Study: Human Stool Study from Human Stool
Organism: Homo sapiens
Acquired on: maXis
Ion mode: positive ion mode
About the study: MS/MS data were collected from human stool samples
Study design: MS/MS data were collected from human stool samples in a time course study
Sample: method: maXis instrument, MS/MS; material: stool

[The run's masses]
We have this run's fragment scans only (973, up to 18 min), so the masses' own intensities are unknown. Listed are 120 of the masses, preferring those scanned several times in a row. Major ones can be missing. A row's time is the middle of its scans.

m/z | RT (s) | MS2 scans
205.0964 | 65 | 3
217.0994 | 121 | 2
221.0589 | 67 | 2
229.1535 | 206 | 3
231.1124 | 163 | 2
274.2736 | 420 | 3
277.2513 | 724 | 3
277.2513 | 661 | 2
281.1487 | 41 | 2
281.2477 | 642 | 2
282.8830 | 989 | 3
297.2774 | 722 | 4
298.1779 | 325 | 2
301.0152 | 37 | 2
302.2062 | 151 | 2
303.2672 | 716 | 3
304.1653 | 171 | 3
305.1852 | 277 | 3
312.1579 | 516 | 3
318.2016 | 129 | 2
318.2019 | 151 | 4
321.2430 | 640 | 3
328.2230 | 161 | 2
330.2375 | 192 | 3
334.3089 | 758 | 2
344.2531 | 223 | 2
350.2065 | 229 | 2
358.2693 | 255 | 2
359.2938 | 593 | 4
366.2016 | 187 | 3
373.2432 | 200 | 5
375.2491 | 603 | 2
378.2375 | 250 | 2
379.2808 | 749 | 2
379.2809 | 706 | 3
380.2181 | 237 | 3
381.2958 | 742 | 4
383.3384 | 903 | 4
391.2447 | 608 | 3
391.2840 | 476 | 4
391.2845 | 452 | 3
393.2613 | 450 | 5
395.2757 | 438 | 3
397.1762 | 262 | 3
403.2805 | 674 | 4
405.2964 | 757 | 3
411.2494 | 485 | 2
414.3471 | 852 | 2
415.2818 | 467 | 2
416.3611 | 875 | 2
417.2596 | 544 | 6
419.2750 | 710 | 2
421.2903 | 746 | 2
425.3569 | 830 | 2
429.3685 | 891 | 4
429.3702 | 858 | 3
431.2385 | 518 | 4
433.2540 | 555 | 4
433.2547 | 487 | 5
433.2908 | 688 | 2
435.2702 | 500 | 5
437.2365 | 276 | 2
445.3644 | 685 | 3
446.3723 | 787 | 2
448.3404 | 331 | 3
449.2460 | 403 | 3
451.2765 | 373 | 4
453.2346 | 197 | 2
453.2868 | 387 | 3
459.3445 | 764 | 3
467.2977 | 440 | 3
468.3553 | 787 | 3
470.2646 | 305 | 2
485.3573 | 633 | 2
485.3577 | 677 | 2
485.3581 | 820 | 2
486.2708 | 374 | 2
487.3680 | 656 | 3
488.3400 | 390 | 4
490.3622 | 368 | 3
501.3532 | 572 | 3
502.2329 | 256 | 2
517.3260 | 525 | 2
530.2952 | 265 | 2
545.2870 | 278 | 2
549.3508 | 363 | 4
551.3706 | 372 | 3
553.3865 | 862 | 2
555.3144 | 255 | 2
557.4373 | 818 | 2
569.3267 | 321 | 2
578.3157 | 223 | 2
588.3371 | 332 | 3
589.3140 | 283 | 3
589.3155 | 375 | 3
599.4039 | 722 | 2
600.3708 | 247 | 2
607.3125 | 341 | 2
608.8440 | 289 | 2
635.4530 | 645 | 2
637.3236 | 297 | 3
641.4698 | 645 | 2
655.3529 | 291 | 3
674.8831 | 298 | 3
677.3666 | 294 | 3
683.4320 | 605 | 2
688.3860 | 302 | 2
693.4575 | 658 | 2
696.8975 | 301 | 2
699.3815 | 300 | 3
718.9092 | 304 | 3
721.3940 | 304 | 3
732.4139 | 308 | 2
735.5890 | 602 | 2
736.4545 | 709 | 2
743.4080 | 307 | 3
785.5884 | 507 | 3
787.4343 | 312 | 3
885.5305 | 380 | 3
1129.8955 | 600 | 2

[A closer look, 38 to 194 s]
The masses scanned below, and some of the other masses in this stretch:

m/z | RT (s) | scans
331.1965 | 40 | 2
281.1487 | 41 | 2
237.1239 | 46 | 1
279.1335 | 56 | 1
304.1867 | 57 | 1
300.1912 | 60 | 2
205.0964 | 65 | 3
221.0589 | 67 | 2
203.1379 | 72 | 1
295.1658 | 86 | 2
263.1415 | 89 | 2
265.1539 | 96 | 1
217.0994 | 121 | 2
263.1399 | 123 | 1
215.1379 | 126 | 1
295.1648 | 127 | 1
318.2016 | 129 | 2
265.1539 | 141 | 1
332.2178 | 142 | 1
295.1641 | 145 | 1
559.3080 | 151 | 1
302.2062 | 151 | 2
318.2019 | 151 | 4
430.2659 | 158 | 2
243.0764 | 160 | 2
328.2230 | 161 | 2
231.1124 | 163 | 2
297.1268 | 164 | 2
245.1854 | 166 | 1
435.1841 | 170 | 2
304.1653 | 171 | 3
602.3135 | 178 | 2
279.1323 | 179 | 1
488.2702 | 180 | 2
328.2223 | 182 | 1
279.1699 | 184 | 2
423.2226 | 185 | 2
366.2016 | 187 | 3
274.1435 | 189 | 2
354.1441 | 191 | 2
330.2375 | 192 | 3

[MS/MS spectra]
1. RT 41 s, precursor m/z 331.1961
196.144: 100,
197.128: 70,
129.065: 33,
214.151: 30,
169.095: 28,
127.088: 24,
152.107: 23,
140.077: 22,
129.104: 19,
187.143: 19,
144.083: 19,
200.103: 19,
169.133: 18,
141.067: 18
Ion C14H27N4O5+, likely [M+H]+ of C14H26N4O5; structure open. A better scan would help confirm this.
Annotated peaks: m/z 200.103 C8H14N3O3+ loss of C6H13NO2; m/z 197.128 C10H17N2O2+ loss of C4H10N2O3; m/z 196.144 C10H18N3O+ loss of C4H9NO4; m/z 187.143 C9H19N2O2+ loss of C5H8N2O3; m/z 169.133 C9H17N2O+ loss of C5H10N2O4; m/z 152.107 C9H14NO+ loss of C5H13N3O4; m/z 141.067 C6H9N2O2+ loss of C8H18N2O3; m/z 129.065 C5H9N2O2+; m/z 127.088 C6H11N2O+
Possible structures for C14H26N4O5 [M+H]+ (probability): Gln-Leu-Ala, CC(C)CC(NC(=O)C(N)CCC(N)=O)C(=O)NC(C)C(=O)O, p=36%; Gln-Ile-Ala, CCC(C)C(NC(=O)C(N)CCC(N)=O)C(=O)NC(C)C(=O)O, p=9%; not listed, p=55%

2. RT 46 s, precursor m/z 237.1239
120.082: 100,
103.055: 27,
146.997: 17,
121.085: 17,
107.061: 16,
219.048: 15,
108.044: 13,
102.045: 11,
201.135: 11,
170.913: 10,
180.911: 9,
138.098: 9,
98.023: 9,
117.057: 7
Ion C12H17N2O3+, likely [M+H]+ of C12H16N2O3; structure open. Likely class: Carboxylic acids and derivatives.
Annotated peaks: m/z 120.082 C8H10N+ loss of C4H7NO3; m/z 108.044 C6H6NO+ loss of C6H11NO2; m/z 107.061 C6H7N2+ loss of C6H10O3; m/z 103.055 C8H7+ loss of C4H10N2O3; m/z 98.023 C4H4NO2+ loss of C8H13NO

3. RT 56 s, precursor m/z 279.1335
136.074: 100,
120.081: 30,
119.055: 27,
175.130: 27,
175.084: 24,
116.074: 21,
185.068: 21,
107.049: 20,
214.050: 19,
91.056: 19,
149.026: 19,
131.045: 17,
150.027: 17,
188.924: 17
Ion formula probably C14H19N2O4+. A better scan would help confirm this. Some main peaks are unassigned, so the spectrum may be mixed.

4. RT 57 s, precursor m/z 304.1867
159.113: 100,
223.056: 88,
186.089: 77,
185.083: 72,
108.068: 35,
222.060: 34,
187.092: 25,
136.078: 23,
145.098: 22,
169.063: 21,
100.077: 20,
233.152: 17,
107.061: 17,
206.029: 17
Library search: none. No confident formula.

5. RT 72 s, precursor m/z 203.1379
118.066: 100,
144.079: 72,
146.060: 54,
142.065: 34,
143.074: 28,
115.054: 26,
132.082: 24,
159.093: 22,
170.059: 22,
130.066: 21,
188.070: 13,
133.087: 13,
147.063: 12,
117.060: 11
[M+H]+ of C9H18N2O3; a weak lead is Ala-Leu, CC(C)CC(NC(=O)C(C)N)C(=O)O or something close to it. Some main peaks are unassigned, so the spectrum may be mixed.

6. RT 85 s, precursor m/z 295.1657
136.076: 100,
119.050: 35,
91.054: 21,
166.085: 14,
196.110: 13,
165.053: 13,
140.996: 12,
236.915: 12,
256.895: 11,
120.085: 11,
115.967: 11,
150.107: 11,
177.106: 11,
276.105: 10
Ion C15H23N2O4+, likely [M+H]+ of C15H22N2O4; structure open. Likely class: Carboxylic acids and derivatives.
Annotated peaks: m/z 166.085 C9H12NO2+ loss of C6H11NO2; m/z 165.053 C9H9O3+ loss of C6H14N2O; m/z 136.076 C8H10NO+ loss of C7H13NO3; m/z 119.050 C8H7O+ loss of C7H16N2O3; m/z 91.054 C7H7+

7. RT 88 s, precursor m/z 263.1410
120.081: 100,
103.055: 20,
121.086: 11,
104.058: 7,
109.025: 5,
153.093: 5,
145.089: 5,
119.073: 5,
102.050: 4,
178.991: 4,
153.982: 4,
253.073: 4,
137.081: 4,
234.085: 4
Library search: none. Ranked ion formulas (unconfirmed): C11H23N2O3S+ 0.36. By mass alone: 120.081 C8H10N+, 103.055 C8H7+.

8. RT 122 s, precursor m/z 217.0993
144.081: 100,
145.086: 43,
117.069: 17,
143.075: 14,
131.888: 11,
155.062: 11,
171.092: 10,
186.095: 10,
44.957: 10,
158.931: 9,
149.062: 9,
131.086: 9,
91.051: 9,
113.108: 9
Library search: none. No confident formula. By mass alone: 131.086 C10H11+, 113.108 C6H13N2+.

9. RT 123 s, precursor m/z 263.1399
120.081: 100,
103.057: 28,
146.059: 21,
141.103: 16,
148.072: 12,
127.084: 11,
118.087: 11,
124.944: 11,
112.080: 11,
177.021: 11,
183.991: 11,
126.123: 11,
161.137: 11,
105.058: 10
Ion formula probably C14H19N2O3+. A better scan would help confirm this.

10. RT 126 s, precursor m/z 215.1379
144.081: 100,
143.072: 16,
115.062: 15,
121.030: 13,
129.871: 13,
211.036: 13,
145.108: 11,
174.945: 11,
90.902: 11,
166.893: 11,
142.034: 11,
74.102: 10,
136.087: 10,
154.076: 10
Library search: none. Ranked ion formulas (unconfirmed): C10H19N2O3+ 0.10.

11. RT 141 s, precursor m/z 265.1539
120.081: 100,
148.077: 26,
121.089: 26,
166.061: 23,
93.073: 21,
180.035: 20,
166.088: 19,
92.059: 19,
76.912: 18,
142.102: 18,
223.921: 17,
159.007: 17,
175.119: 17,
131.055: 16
Ion formula probably C14H21N2O3+. Some main peaks are unassigned, so the spectrum may be mixed.

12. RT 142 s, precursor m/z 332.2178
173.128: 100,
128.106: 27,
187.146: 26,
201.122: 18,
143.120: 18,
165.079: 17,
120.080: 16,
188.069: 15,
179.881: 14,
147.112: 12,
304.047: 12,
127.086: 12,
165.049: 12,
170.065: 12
Ion C15H30N3O5+, likely [M+H]+ of C15H29N3O5; structure open. A better scan would help confirm this.
Annotated peaks: m/z 201.122 C9H17N2O3+ loss of C6H13NO2; m/z 173.128 C8H17N2O2+ loss of C7H13NO3; m/z 147.112 C6H15N2O2+ loss of C9H15NO3; m/z 128.106 C7H14NO+; m/z 127.086 C6H11N2O+; m/z 120.080 C8H10N+

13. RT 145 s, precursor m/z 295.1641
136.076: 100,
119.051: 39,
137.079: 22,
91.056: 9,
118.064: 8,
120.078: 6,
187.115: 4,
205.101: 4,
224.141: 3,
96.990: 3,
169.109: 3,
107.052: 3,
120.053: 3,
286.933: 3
Ion C15H23N2O4+, likely [M+H]+ of C15H22N2O4; structure open. Likely class: Carboxylic acids and derivatives. A better scan would help confirm this.
Annotated peaks: m/z 136.076 C8H10NO+ loss of C7H13NO3; m/z 118.064 C8H8N+ loss of C7H15NO4

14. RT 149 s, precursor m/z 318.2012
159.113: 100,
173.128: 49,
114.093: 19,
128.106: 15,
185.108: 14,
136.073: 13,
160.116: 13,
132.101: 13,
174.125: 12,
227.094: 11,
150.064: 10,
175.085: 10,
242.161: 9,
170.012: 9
Ion C14H28N3O5+, likely [M+H]+ of C14H27N3O5; structure open.
Annotated peaks: m/z 185.108 C12H13N2+; m/z 173.128 C8H17N2O2+ loss of C6H11NO3; m/z 159.113 C7H15N2O2+ loss of C7H13NO3; m/z 132.101 C6H14NO2+ loss of C8H14N2O3; m/z 128.106 C7H14NO+ loss of C7H14N2O4

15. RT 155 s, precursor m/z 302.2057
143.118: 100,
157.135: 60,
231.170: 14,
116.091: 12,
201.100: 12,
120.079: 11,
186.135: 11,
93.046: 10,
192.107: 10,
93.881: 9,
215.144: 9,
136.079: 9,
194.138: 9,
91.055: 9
Ion C14H28N3O4+, likely [M+H]+ of C14H27N3O4; structure open.
Annotated peaks: m/z 231.170 C11H23N2O3+ loss of C3H5NO; m/z 194.138 C8H20NO4+ loss of C6H8N2; m/z 143.118 C7H15N2O+ loss of C7H13NO3; m/z 93.046 C5H5N2+; m/z 91.055 C7H7+
Possible structures for C14H27N3O4 [M+H]+ (probability): Val-Ala-Ile, CCC(C)C(NC(=O)C(C)NC(=O)C(N)C(C)C)C(=O)O, p=22%; Gly-Ile-Ile, CCC(C)C(NC(=O)C(NC(=O)CN)C(C)CC)C(=O)O, p=6%; Ala-Val-Ile, CCC(C)C(NC(=O)C(NC(=O)C(C)N)C(C)C)C(=O)O, p=5%; Gly-Leu-Ile, CCC(C)C(NC(=O)C(CC(C)C)NC(=O)CN)C(=O)O, p=4%; Ala-Val-Leu, CC(C)CC(NC(=O)C(NC(=O)C(C)N)C(C)C)C(=O)O, p=3%; not listed, p=60%

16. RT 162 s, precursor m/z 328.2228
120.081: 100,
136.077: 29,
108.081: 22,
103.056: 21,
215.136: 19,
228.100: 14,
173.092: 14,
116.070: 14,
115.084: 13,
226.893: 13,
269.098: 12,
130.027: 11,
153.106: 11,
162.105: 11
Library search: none. No confident formula. By mass alone: 136.077 C8H10NO+, 120.081 C8H10N+, 116.070 C5H10NO2+, 108.081 C7H10N+.

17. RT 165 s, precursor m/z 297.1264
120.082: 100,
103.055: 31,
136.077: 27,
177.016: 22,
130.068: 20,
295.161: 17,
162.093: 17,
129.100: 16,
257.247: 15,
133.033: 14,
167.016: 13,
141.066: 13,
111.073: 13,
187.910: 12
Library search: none. No confident formula. By mass alone: 120.082 C8H10N+, 103.055 C8H7+.

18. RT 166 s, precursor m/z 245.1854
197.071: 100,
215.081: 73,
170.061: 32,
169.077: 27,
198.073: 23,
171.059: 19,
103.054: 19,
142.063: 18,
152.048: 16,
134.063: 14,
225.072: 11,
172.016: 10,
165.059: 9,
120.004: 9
Ion formula probably C12H25N2O3+. A better scan would help confirm this. Some main peaks are unassigned, so the spectrum may be mixed.

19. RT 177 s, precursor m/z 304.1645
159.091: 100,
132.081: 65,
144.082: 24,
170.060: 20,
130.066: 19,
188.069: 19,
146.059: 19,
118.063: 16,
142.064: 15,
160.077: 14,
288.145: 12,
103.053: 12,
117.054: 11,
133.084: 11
Ion formula probably C16H22N3O3+.
Annotated peaks: m/z 188.069 C11H10NO2+ loss of C5H12N2O; m/z 170.060 C11H8NO+ loss of C5H14N2O2; m/z 160.077 C10H10NO+ loss of C6H12N2O2; m/z 159.091 C10H11N2+ loss of C6H11NO3; m/z 146.059 C9H8NO+ loss of C7H14N2O2; m/z 144.082 C10H10N+ loss of C6H12N2O3; m/z 132.081 C9H10N+ loss of C7H12N2O3; m/z 130.066 C9H8N+ loss of C7H14N2O3; m/z 117.054 C5H9O3+ loss of C11H13N3; m/z 103.053 C8H7+
Possible structures (probability): tryptophylvaline, CC(C)C(NC(=O)C(N)Cc1c[nH]c2ccccc12)C(=O)O as [M+H]+, p=14%; Val-trp, CC(C)C(N)C(=O)NC(Cc1c[nH]c2ccccc12)C(=O)O as [M+H]+, p=7%; 2-(2-aminopentanoylamino)-3-(1H-indol-3-yl)propanoic acid, CCCC(N)C(=O)NC(Cc1c[nH]c2ccccc12)C(=O)O as [M+H]+, p=5%; CC(=O)C=C(C)NC(Cc1c[nH]c2ccccc12)C(=O)O as [M+NH4]+, p=3%; not listed, p=71%

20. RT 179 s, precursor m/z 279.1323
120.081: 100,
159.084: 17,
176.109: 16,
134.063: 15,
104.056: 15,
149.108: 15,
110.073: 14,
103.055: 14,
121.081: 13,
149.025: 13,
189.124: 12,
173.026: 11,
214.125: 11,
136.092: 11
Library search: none. Ranked ion formulas (unconfirmed): C14H19N2O4+ 0.26. By mass alone: 120.081 C8H10N+, 103.055 C8H7+.

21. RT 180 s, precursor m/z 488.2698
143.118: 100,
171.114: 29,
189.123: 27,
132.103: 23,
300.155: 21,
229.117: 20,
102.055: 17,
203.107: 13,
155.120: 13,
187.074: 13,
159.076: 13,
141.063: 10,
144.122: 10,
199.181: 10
Ion formula probably C21H38N5O8+. The call may need more than this one scan.
Annotated peaks: m/z 300.155 C13H22N3O5+ loss of C8H16N2O3; m/z 203.107 C13H15O2+; m/z 199.181 C11H23N2O+; m/z 189.123 C8H17N2O3+; m/z 187.074 C12H11O2+; m/z 171.114 C8H15N2O2+; m/z 159.076 C6H11N2O3+; m/z 143.118 C7H15N2O+; m/z 132.103 C6H14NO2+; m/z 102.055 C4H8NO2+

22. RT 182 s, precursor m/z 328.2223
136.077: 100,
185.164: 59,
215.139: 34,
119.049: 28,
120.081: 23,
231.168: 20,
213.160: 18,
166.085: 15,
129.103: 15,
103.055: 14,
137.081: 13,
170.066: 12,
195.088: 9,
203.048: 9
Ion formula probably C16H30N3O4+. The call may need more than this one scan.
Annotated peaks: m/z 231.168 C11H23N2O3+ loss of C5H7NO; m/z 215.139 C10H19N2O3+ loss of C6H11NO; m/z 213.160 C11H21N2O2+ loss of C5H9NO2; m/z 185.164 C10H21N2O+ loss of C6H9NO3; m/z 136.077 C8H10NO+ loss of C8H20N2O3; m/z 129.103 C6H13N2O+ loss of C10H17NO3; m/z 120.081 C8H10N+; m/z 119.049 C8H7O+; m/z 103.055 C8H7+
Possible structures for C16H29N3O4 [M+H]+ (probability): Leu-Val-Pro, CC(C)CC(N)C(=O)NC(C(=O)N1CCCC1C(=O)O)C(C)C, p=5%; Val-Leu-Pro, CC(C)CC(NC(=O)C(N)C(C)C)C(=O)N1CCCC1C(=O)O, p=3%; Ile-Val-Pro, CCC(C)C(N)C(=O)NC(C(=O)N1CCCC1C(=O)O)C(C)C, p=3%; not listed, p=89%

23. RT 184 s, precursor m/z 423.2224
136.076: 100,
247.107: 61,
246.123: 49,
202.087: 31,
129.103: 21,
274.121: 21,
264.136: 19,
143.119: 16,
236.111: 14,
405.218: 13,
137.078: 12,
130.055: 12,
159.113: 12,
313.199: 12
Ion formula probably C20H31N4O6+.
Annotated peaks: m/z 313.199 C17H29O5+ loss of C3H2N4O; m/z 247.107 C13H15N2O3+ loss of C7H16N2O3; m/z 246.123 C13H16N3O2+ loss of C7H15NO4; m/z 202.087 C12H12NO2+; m/z 159.113 C7H15N2O2+; m/z 143.119 C7H15N2O+; m/z 136.076 C8H10NO+; m/z 129.103 C6H13N2O+
Possible structures for C20H30N4O6 [M+H]+ (probability): COC(=O)C(NC(=O)CNC(=O)C(C)NC(=O)C(N)Cc1ccc(O)cc1)C(C)C, p=14%; Gln-Tyr-Leu, CC(C)CC(NC(=O)C(Cc1ccc(O)cc1)NC(=O)C(N)CCC(N)=O)C(=O)O, p=3%; not listed, p=83%

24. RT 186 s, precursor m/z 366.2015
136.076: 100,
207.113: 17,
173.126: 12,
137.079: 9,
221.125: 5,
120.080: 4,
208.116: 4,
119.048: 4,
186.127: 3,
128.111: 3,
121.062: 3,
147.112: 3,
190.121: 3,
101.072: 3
Ion C18H28N3O5+, likely [M+H]+ of C18H27N3O5; structure open.
Annotated peaks: m/z 207.113 C11H15N2O2+ loss of C7H13NO3; m/z 136.076 C8H10NO+; m/z 120.080 C8H10N+
Possible structures for C18H27N3O5 [M+H]+ (probability): Tyr-Ala-Leu, CC(C)CC(NC(=O)C(C)NC(=O)C(N)Cc1ccc(O)cc1)C(=O)O, p=7%; Ala-Tyr-Leu, CC(C)CC(NC(=O)C(Cc1ccc(O)cc1)NC(=O)C(C)N)C(=O)O, p=3%; not listed, p=90%

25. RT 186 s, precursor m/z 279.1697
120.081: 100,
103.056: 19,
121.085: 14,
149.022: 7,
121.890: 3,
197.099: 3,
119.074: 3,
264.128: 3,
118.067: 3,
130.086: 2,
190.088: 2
Ion C15H23N2O3+, likely [M+H]+ of C15H22N2O3; structure open. Likely class: Carboxylic acids and derivatives. A better scan would help confirm this.
Annotated peaks: m/z 149.022 C8H5O3+ loss of C7H18N2; m/z 120.081 C8H10N+ loss of C7H13NO3
Possible structures for C15H22N2O3 [M+H]+ (probability): H-Phe-Leu-OH, CC(C)CC(NC(=O)C(N)Cc1ccccc1)C(=O)O, p=7%; Phenylalanylisoleucine, CCC(C)C(NC(=O)C(N)Cc1ccccc1)C(=O)O, p=4%; not listed, p=89%

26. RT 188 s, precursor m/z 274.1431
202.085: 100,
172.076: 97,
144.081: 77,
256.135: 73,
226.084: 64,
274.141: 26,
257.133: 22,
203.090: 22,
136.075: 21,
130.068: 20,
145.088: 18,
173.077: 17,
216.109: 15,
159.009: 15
Ion C16H20NO3+, likely [M+H]+ of C16H19NO3; structure open.
Annotated peaks: m/z 274.141 C16H20NO3+ (precursor); m/z 256.135 C16H18NO2+ loss of H2O; m/z 226.084 C14H12NO2+; m/z 202.085 C12H12NO2+ loss of C4H8O; m/z 172.076 C11H10NO+ loss of C5H10O2; m/z 144.081 C10H10N+ loss of C6H10O3; m/z 136.075 C8H10NO+ loss of C8H10O2

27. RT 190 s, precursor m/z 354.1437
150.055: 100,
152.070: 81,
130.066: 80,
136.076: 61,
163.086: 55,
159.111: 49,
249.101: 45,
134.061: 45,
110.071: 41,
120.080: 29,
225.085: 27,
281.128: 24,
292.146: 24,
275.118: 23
Ion C19H20N3O4+, likely [M+H]+ of C19H19N3O4; structure open. A better scan would help confirm this.
Annotated peaks: m/z 292.146 C18H18N3O+ loss of CH2O3; m/z 281.128 C17H17N2O2+ loss of C2H3NO2; m/z 275.118 C18H15N2O+ loss of CH5NO3; m/z 249.101 C16H13N2O+ loss of C3H7NO3; m/z 163.086 C9H11N2O+ loss of C10H9NO3; m/z 152.070 C8H10NO2+; m/z 150.055 C8H8NO2+; m/z 136.076 C8H10NO+; m/z 134.061 C8H8NO+; m/z 130.066 C9H8N+; m/z 120.080 C8H10N+; m/z 110.071 C5H8N3+
Possible structures for C19H19N3O4 [M+H]+ (probability): Cc1ncc(CO)c(C2NC(C(=O)O)Cc3c2[nH]c2ccccc32)c1O, p=37%; Cc1ncc(CO)c(C=NC(Cc2c[nH]c3ccccc23)C(=O)O)c1O, p=7%; O=C(O)C1=CC(=CC=NC(Cc2c[nH]c3ccccc23)C(=O)O)CCN1, p=3%; not listed, p=53%

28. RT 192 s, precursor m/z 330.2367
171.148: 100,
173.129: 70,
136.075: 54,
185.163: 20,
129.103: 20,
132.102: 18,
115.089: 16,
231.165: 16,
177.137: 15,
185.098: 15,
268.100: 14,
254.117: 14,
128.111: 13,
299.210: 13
Ion formula probably C16H32N3O4+. A better scan would help confirm this.

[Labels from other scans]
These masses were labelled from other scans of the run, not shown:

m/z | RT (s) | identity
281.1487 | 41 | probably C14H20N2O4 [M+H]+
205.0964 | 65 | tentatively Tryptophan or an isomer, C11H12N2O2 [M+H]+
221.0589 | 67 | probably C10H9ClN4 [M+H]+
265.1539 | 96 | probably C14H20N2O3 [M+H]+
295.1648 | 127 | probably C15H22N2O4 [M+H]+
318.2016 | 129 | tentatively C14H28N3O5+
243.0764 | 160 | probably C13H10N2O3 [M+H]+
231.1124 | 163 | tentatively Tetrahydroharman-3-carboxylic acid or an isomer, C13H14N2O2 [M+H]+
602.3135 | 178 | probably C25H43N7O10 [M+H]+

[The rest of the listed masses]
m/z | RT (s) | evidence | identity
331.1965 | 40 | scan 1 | probably C14H26N4O5 [M+H]+
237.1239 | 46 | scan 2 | probably C12H16N2O3 [M+H]+
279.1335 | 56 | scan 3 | tentatively C14H19N2O4+ (the spectrum may be mixed)
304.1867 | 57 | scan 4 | unknown
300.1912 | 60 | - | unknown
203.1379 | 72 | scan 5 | tentatively Ala-Leu or an isomer, C9H18N2O3 [M+H]+ (the spectrum may be mixed)
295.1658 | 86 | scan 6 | probably C15H22N2O4 [M+H]+
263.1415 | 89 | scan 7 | unknown
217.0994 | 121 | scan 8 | unknown
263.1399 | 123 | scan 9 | tentatively C14H19N2O3+
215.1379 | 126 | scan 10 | unknown
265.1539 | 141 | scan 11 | tentatively C14H21N2O3+ (the spectrum may be mixed)
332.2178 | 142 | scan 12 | probably C15H29N3O5 [M+H]+
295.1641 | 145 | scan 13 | probably C15H22N2O4 [M+H]+
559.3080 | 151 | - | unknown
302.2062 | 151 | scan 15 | probably C14H27N3O4 [M+H]+
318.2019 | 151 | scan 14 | probably C14H27N3O5 [M+H]+
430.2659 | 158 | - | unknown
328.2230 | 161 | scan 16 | unknown
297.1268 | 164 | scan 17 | unknown
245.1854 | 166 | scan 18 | tentatively C12H25N2O3+ (the spectrum may be mixed)
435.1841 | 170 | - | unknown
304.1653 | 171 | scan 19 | tentatively C16H22N3O3+
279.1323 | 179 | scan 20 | unknown
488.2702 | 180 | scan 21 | tentatively C21H38N5O8+
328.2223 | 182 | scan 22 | tentatively C16H30N3O4+
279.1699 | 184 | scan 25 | probably C15H22N2O3 [M+H]+
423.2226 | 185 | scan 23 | tentatively C20H31N4O6+
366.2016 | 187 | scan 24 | probably C18H27N3O5 [M+H]+
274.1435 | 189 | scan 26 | probably C16H19NO3 [M+H]+
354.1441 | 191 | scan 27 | probably C19H19N3O4 [M+H]+
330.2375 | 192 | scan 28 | tentatively C16H32N3O4+